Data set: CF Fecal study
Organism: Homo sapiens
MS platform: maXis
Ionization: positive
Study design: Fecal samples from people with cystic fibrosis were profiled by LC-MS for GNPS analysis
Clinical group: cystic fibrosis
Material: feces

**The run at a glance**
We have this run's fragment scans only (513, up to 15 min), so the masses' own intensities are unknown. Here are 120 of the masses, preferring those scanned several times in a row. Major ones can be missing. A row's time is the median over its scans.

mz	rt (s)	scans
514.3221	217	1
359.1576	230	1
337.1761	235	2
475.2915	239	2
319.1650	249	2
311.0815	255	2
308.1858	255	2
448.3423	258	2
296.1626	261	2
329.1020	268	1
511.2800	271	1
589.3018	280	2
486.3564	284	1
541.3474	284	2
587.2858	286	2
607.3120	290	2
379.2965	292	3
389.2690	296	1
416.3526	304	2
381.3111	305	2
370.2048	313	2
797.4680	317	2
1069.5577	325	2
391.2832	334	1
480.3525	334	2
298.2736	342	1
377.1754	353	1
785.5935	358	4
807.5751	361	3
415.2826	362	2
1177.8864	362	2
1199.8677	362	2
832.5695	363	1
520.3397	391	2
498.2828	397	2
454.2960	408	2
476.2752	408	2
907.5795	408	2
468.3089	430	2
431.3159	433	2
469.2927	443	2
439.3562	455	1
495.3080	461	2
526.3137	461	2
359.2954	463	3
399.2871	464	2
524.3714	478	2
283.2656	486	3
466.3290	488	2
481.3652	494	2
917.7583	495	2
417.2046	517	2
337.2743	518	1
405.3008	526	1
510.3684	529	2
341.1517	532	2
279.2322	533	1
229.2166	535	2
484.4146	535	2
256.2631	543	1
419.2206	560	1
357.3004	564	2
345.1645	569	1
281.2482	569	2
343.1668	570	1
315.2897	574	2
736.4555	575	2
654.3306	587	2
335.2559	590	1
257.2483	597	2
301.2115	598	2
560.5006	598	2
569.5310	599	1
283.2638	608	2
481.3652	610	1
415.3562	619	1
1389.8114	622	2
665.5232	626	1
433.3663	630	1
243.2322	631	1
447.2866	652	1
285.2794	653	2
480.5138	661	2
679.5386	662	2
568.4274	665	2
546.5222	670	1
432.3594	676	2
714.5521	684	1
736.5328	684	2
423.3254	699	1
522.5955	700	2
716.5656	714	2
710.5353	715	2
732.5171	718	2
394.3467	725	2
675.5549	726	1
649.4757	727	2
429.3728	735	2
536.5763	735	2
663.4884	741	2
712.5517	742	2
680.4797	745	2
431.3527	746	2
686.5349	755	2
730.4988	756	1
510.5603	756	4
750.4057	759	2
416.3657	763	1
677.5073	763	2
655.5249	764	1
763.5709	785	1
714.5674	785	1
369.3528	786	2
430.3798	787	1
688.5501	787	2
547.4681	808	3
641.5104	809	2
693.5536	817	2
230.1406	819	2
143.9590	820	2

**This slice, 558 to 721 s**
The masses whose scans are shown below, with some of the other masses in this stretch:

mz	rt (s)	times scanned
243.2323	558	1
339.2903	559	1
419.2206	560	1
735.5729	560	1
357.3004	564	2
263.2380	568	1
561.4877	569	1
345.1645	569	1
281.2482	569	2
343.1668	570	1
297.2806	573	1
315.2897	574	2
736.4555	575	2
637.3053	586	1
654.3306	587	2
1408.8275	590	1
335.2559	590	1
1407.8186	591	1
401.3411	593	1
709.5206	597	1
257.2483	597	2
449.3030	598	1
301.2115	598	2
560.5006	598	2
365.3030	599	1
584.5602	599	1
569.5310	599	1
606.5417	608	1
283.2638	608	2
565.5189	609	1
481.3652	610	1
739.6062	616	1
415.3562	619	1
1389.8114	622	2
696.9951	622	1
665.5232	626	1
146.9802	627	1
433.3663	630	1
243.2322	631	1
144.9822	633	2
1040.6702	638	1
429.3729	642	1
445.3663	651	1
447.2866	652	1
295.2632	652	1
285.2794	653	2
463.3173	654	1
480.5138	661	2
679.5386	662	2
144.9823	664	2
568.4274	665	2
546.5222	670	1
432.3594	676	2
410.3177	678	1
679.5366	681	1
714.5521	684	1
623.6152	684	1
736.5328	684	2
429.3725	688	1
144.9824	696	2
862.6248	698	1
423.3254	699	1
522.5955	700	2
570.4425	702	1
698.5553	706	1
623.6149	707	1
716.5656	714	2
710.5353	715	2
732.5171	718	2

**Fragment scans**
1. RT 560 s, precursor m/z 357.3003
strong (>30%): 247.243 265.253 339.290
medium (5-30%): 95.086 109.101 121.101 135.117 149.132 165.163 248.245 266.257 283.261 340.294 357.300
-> [M+H]+ of C21H40O4. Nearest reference: MG 18:1; the fit is partial. (monoacylglycerol).
Peaks:
- 95.086 C7H11+
- 109.101 C8H13+
- 121.101 C9H13+
- 135.117 C10H15+
- 149.132 C11H17+
- 247.243 C18H31+
- 265.253 C18H33O+ (C3H8O3 lost)
- 339.290 C21H39O3+ (H2O lost)
- 357.300 C21H41O4+ (precursor)

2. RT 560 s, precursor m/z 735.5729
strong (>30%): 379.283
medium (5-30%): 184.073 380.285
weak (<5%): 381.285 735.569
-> Elutes with scan 1, and together they fit one molecule, C21H40O4, as [M+H]+ there and [2M+Na]+ here. That would make the ion C42H80NaO8+.

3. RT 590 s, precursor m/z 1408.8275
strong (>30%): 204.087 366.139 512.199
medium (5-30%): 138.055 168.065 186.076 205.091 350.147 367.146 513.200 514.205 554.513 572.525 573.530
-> Likely formula C66H122N2O29 ([M+H]+, ion C66H123N2O29+). (p = 0.77) Likely class: Sphingolipids. The selected precursor is its M+1 isotope peak.

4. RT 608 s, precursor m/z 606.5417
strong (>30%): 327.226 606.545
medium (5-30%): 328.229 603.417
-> Best ion formula, uncertain: C36H73NNaO4+. This ion alone may not settle the call.

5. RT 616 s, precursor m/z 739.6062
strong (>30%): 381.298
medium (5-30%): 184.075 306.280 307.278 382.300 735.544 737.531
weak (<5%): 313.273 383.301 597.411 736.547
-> Best ion formula, uncertain: C42H84NaO8+. (p = 0.88).
Peaks:
- 381.298 C21H42NaO4+

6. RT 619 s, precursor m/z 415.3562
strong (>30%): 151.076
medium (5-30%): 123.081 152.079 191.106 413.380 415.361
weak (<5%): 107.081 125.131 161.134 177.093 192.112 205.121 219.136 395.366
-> Best ion formula, uncertain: C28H47O2+. A better scan would help confirm this. (p = 0.73).
Candidates for C28H46O2 [M+H]+, with the chance of each:
- CC(C)=CCCC(C)CCCC(C)CCCC1(C)CCc2cc(O)c(C)c(C)c2O1, p=0.08
- CC(=CCCC(C)CCCC1(C)CCc2cc(O)c(C)c(C)c2O1)CCCC(C)C, p=0.07
- CC(=CCCC1(C)CCc2cc(O)c(C)c(C)c2O1)CCCC(C)CCCC(C)C, p=0.07
- CC(=CCCC(C)CCCC1(C)CCc2c(C)c(O)cc(C)c2O1)CCCC(C)C, p=0.04
- CC(=CCC1=C(C)C(=O)C(C)=CC1=O)CCCC(C)CCCC(C)CCCC(C)C, p=0.03
- none of these, p=0.71
Peaks:
- 123.081 C8H11O+
- 151.076 C9H11O2+
- 191.106 C12H15O2+
- 415.361 C28H47O2+ (precursor)

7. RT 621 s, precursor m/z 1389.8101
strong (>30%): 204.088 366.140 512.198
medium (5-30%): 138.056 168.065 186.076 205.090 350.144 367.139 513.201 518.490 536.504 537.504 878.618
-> [M+H]+ of C66H120N2O28; a weak lead is Fuc-GA1 t18:0/16:1, CCCCCCC=CCCCCCCCC(=O)NC(COC1OC(CO)C(OC2OC(CO)C(OC3OC(CO)C(O)C(OC4OC(CO)C(O)C(O)C4OC4OC(C)C(O)C(O)C4O)C3NC(C)=O)C(O)C2O)C(O)C1O)C(O)C(O)CCCCCCCCCCCCCC or something close to it. (p = 0.52). Likely class: Sphingolipids.
Candidates for C66H120N2O28 [M+H]+, with the chance of each:
- Fuc-GA1 t18:0/16:1, CCCCCCC=CCCCCCCCC(=O)NC(COC1OC(CO)C(OC2OC(CO)C(OC3OC(CO)C(O)C(OC4OC(CO)C(O)C(O)C4OC4OC(C)C(O)C(O)C4O)C3NC(C)=O)C(O)C2O)C(O)C1O)C(O)C(O)CCCCCCCCCCCCCC, p=0.15
- none of these, p=0.85
Peaks:
- 138.056 C7H8NO2+
- 168.065 C8H10NO3+
- 186.076 C8H12NO4+
- 204.088 C8H14NO5+
- 350.144 C14H24NO9+
- 366.140 C14H24NO10+
- 367.139 C18H23O8+
- 878.618 C46H88NO14+

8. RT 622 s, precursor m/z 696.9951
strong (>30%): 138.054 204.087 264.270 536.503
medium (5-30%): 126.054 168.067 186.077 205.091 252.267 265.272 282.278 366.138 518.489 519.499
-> By mass alone: 168.067 C8H10NO3+.

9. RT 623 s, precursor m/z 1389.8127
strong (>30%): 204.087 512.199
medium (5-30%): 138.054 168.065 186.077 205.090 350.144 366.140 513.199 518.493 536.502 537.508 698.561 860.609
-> [M+H]+ of C66H120N2O28; a weak lead is Fuc-GA1 t18:0/16:1, CCCCCCC=CCCCCCCCC(=O)NC(COC1OC(CO)C(OC2OC(CO)C(OC3OC(CO)C(O)C(OC4OC(CO)C(O)C(O)C4OC4OC(C)C(O)C(O)C4O)C3NC(C)=O)C(O)C2O)C(O)C1O)C(O)C(O)CCCCCCCCCCCCCC or something close to it. (p = 0.52). Likely class: Sphingolipids.
Candidates for C66H120N2O28 [M+H]+, with the chance of each:
- Fuc-GA1 t18:0/16:1, CCCCCCC=CCCCCCCCC(=O)NC(COC1OC(CO)C(OC2OC(CO)C(OC3OC(CO)C(O)C(OC4OC(CO)C(O)C(O)C4OC4OC(C)C(O)C(O)C4O)C3NC(C)=O)C(O)C2O)C(O)C1O)C(O)C(O)CCCCCCCCCCCCCC, p=0.15
- none of these, p=0.85
Peaks:
- 138.054 C7H8NO2+
- 168.065 C8H10NO3+
- 186.077 C8H12NO4+
- 204.087 C8H14NO5+
- 350.144 C14H24NO9+
- 366.140 C14H24NO10+
- 518.493 C34H64NO2+

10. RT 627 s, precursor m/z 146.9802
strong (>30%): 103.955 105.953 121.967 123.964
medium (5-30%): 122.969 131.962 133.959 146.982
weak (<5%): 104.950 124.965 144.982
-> Likely inorganic or metal-containing ion. (p = 0.80)

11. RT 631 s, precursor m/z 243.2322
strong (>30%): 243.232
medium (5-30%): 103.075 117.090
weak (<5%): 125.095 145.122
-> Likely formula C15H30O2 ([M+H]+, ion C15H31O2+).

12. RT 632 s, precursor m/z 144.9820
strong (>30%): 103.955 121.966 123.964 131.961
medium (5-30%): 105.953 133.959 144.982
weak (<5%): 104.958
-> Likely inorganic or metal-containing ion. (p = 0.80)

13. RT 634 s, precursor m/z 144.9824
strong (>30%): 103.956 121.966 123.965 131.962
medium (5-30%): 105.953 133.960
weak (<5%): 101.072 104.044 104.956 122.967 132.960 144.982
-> Likely inorganic or metal-containing ion. (p = 0.80)

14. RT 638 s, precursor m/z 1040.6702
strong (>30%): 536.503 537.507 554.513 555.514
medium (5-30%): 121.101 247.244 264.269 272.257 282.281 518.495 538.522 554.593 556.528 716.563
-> Best ion formula, uncertain: C52H98NO19+. Much of the strong signal is not assigned to this ion.

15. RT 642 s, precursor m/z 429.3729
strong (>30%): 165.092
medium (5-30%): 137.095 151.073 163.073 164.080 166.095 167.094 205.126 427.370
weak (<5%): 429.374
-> Best ion formula, uncertain: C29H49O2+. The call may need more than this one scan. (p = 0.75).
Peaks:
- 165.092 C10H13O2+

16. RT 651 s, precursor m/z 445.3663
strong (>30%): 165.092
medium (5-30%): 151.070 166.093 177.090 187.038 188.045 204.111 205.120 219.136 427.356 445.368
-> Likely formula C29H48O3 ([M+H]+, ion C29H49O3+). (p = 0.79). Likely class: Prenol lipids.
Candidates for C29H48O3 [M+H]+, with the chance of each:
- Cc1c(C)c2c(c(C)c1O)CC(=O)C(C)(CCCC(C)CCCC(C)CCCC(C)C)O2, p=0.11
- Cc1c(C)c2c(c(C)c1O)CCC(C)(CCCC(C)CCCC(C)CCCC1(C)CO1)O2 (in silico), p=0.05
- Cc1c(C)c2c(c(C)c1O)CCC(C)(CCCC(C)CCCC(C)CCCC(C)C=O)O2 (in silico), p=0.03
- none of these, p=0.81
Peaks:
- 165.092 C10H13O2+
- 177.090 C11H13O2+
- 427.356 C29H47O2+ (H2O lost)
- 445.368 C29H49O3+ (precursor)

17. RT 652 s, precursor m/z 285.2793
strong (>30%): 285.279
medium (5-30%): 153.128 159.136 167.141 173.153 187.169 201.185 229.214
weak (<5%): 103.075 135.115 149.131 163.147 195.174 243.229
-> Ion formula C18H37O2+; adduct and structure open.

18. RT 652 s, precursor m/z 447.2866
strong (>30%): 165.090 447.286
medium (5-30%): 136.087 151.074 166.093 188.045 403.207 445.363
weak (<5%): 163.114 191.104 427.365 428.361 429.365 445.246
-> Best ion formula, uncertain: C28H40NaO3+. (p = 0.71).
Peaks:
- 151.074 C7H12NaO2+
- 165.090 C10H13O2+
- 188.045 C9H9NaO3+•
- 191.104 C10H16NaO2+
- 447.286 C28H40NaO3+ (precursor)

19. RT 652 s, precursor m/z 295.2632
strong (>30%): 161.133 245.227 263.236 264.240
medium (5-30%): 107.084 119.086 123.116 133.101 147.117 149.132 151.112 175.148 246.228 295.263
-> Likely formula C19H34O2 ([M+H]+, ion C19H35O2+). (p = 0.80). Likely class: Fatty Acyls.
Peaks:
- 119.086 C9H11+
- 123.116 C9H15+
- 133.101 C10H13+
- 147.117 C11H15+
- 149.132 C11H17+
- 151.112 C10H15O+
- 161.133 C12H17+
- 245.227 C18H29+
- 263.236 C18H31O+ (CH4O lost)
- 295.263 C19H35O2+ (precursor)

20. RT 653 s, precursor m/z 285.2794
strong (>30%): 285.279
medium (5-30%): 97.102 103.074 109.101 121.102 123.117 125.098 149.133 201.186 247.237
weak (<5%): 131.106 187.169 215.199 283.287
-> Likely formula C18H36O2 ([M+H]+, ion C18H37O2+). (p = 0.87). Likely class: Fatty Acyls.
Peaks:
- 97.102 C7H13+
- 103.074 C5H11O2+
- 109.101 C8H13+
- 121.102 C9H13+
- 123.117 C9H15+
- 131.106 C7H15O2+
- 149.133 C11H17+
- 187.169 C11H23O2+ (C7H14 lost)
- 201.186 C12H25O2+ (C6H12 lost)
- 285.279 C18H37O2+ (precursor)

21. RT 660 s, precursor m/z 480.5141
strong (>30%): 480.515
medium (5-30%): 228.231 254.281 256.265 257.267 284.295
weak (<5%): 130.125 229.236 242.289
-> Ion formula C32H66NO+; adduct and structure open. A better scan would help confirm this.

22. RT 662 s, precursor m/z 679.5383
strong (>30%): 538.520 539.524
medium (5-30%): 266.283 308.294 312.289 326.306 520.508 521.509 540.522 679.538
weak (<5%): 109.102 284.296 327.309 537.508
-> A weak lead: PE-Cer 34:0;O3, C36H75N2O7P, [M+H]+. (p = 0.61).
Peaks:
- 266.283 C18H36N+
- 284.296 C18H38NO+
- 308.294 C20H38NO+
- 312.289 C19H38NO2+
- 326.306 C20H40NO2+
- 520.508 C34H66NO2+
- 538.520 C34H68NO3+
- 679.538 C36H76N2O7P+ (precursor)

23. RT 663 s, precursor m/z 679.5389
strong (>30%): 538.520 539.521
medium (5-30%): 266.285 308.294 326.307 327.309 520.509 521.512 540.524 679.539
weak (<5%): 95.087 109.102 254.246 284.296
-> A weak lead: PE-Cer 34:0;O3, C36H75N2O7P, [M+H]+. (p = 0.62).
Peaks:
- 266.285 C18H36N+
- 284.296 C18H38NO+
- 308.294 C20H38NO+
- 326.307 C20H40NO2+
- 520.509 C34H66NO2+
- 538.520 C34H68NO3+
- 679.539 C36H76N2O7P+ (precursor)

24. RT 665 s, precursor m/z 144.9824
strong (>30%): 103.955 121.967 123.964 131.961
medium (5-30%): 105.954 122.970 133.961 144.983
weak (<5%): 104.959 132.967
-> Likely inorganic or metal-containing ion. (p = 0.80)

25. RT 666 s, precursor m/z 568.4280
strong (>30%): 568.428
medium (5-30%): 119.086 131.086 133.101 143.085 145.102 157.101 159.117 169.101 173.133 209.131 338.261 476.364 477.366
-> By mass alone: 173.133 C13H17+, 169.101 C13H13+, 159.117 C12H15+, 157.101 C12H13+, 145.102 C11H13+, 143.085 C11H11+, 133.101 C10H13+, 131.086 C10H11+, 119.086 C9H11+. Tentative formulas, best first: C36H59NO2P+, score 0.09.

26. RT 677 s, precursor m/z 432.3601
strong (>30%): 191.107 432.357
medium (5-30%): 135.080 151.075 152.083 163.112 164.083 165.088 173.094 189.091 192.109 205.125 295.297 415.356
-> By mass alone: 163.112 C11H15O+. Tentative formulas, best first: C24H51NO3P+, score 0.20; C26H46N3O2+, score 0.08.

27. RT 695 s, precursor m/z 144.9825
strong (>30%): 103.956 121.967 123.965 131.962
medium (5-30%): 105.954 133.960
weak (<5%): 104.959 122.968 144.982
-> Likely inorganic or metal-containing ion. (p = 0.80)

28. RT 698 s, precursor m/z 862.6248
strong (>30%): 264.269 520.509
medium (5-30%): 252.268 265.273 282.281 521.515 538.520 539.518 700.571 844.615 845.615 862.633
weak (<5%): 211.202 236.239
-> Lipid Hex2Cer 18:1;O2/16:0 (C46H87NO13, [M+H]+), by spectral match. Belongs to dihexosylceramide.
Peaks:
- 252.268 C17H34N+
- 264.269 C18H34N+
- 282.281 C18H36NO+
- 520.509 C34H66NO2+
- 538.520 C34H68NO3+
- 844.615 C46H86NO12+ (H2O lost)
- 862.633 C46H88NO13+ (precursor)

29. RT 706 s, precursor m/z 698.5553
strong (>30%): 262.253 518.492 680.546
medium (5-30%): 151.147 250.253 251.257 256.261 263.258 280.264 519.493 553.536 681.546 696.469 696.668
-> Likely formula C40H75NO8 ([M+H]+, ion C40H76NO8+). (p = 0.97). Likely class: Sphingolipids.
Peaks:
- 151.147 C11H19+
- 250.253 C17H32N+
- 262.253 C18H32N+
- 280.264 C18H34NO+
- 518.492 C34H64NO2+
- 553.536 C39H69O+
- 680.546 C40H74NO7+ (H2O lost)

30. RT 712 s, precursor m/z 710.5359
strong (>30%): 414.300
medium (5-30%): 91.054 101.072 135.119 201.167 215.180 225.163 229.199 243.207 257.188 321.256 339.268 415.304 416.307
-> Likely formula C44H71NO6 ([M+H]+, ion C44H72NO6+). A better scan would help confirm this. (p = 0.75).
Candidates for C44H71NO6 [M+H]+, with the chance of each:
- CCC=CCC=CCC=CCCCCCCCC(=O)OC1CCC2(C)C(CCC3C2CC(O)C2(C)C(C(C)CCC(=O)NCC(=O)O)CCC32)C1, p=0.25
- none of these, p=0.75
Peaks:
- 91.054 C7H7+
- 215.180 C16H23+
- 225.163 C17H21+
- 339.268 C24H35O+
- 414.300 C26H40NO3+

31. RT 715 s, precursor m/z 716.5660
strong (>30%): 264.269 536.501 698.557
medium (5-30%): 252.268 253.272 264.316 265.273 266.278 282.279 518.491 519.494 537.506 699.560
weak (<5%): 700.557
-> Likely formula C40H77NO9 ([M+H]+, ion C40H78NO9+). (p = 0.98). Likely class: Sphingolipids.
Peaks:
- 252.268 C17H34N+
- 264.269 C18H34N+
- 282.279 C18H36NO+
- 518.491 C34H64NO2+
- 519.494 C38H63+
- 536.501 C34H66NO3+
- 698.557 C40H76NO8+ (H2O lost)

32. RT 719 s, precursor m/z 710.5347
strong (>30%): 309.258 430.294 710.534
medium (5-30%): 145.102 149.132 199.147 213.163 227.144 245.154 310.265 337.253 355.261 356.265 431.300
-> Likely formula C44H71NO6 ([M+H]+, ion C44H72NO6+). (p = 0.91). Likely class: Steroids and steroid derivatives.
Candidates for C44H71NO6 [M+H]+, with the chance of each:
- CCCCCC=CCC=CCCCCCCCC(=O)OC1CCC2(C)C(CCC3C2CC(=O)C2(C)C(C(C)CCC(=O)NCC(=O)O)CCC32)C1 (in silico), p=0.16
- none of these, p=0.84
Peaks:
- 145.102 C11H13+
- 149.132 C11H17+
- 199.147 C15H19+
- 213.163 C16H21+
- 227.144 C16H19O+
- 245.154 C16H21O2+
- 309.258 C23H33+
- 337.253 C24H33O+
- 430.294 C26H40NO4+
- 710.534 C44H72NO6+ (precursor)

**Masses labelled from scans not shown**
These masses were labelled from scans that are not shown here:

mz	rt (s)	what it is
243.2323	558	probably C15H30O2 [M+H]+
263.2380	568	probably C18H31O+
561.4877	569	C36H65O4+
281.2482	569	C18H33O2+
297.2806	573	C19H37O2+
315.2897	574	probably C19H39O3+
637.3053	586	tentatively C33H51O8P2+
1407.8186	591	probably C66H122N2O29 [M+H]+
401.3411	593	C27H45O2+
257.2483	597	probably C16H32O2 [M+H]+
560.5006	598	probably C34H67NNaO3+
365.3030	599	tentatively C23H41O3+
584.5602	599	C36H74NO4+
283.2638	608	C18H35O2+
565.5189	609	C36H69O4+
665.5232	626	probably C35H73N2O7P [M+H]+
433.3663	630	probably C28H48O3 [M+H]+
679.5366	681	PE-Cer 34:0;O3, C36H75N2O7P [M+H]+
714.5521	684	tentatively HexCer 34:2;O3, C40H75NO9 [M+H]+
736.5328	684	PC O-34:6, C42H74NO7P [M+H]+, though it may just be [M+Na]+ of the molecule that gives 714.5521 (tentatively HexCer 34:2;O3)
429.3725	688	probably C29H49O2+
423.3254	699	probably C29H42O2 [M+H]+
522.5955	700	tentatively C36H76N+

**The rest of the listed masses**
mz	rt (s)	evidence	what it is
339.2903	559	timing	probably [M+H-H2O]+ of the molecule that gives 357.3004 (tentatively MG 18:1 or an isomer)
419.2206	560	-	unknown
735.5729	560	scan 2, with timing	probably [2M+Na]+ of the molecule that gives 357.3004 (tentatively MG 18:1 or an isomer)
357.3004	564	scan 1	tentatively MG 18:1 or an isomer, C21H40O4 [M+H]+
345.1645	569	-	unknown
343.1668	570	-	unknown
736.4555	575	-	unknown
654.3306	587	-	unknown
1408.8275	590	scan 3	perhaps an isotope peak of C66H123N2O29+
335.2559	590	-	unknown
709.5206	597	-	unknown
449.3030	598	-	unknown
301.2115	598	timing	probably [M+2Na-H]+ of the molecule that gives 257.2483 (C16H32O2)
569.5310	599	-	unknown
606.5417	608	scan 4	tentatively C36H73NNaO4+
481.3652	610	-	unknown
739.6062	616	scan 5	tentatively C42H84NaO8+
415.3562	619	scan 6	tentatively C28H47O2+
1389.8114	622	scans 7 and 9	tentatively Fuc-GA1 t18:0/16:1 or an isomer, C66H120N2O28 [M+H]+
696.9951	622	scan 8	unknown
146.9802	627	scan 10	probably an inorganic or metal-containing ion
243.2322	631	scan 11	probably C15H30O2 [M+H]+
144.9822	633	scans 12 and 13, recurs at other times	probably an inorganic or metal-containing ion (perhaps background, or a peak's tail)
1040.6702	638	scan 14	tentatively C52H98NO19+ (the spectrum may be mixed)
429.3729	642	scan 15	tentatively C29H49O2+
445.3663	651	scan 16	probably C29H48O3 [M+H]+
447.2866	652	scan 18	tentatively C28H40NaO3+
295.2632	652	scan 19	probably C19H34O2 [M+H]+
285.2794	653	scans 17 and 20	probably C18H36O2 [M+H]+
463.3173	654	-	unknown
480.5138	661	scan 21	probably C32H66NO+
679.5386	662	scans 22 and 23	tentatively PE-Cer 34:0;O3, C36H75N2O7P [M+H]+
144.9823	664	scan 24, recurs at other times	probably an inorganic or metal-containing ion (perhaps background, or a peak's tail)
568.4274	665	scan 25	unknown
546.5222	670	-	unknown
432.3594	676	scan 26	unknown
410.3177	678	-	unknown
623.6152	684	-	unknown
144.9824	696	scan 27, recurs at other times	probably an inorganic or metal-containing ion (perhaps background, or a peak's tail)
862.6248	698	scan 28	putatively Hex2Cer 18:1;O2/16:0, C46H87NO13 [M+H]+
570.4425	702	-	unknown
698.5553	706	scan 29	probably C40H75NO8 [M+H]+
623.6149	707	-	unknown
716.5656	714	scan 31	probably C40H77NO9 [M+H]+
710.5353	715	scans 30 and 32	probably C44H71NO6 [M+H]+
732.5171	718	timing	probably [M+Na]+ of the molecule that gives 710.5353 (C44H71NO6)

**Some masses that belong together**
- At 564 s, 3 masses probably come from one molecule, tentatively MG 18:1 or an isomer (C21H40O4): 357.3004 [M+H]+, 339.2903 [M+H-H2O]+ and 735.5729 [2M+Na]+.
- At 597 s, 2 masses probably come from one molecule, C16H32O2: 257.2483 [M+H]+ and 301.2115 [M+2Na-H]+.
- At 715 s, 2 masses probably come from one molecule, C44H71NO6: 710.5353 [M+H]+ and 732.5171 [M+Na]+.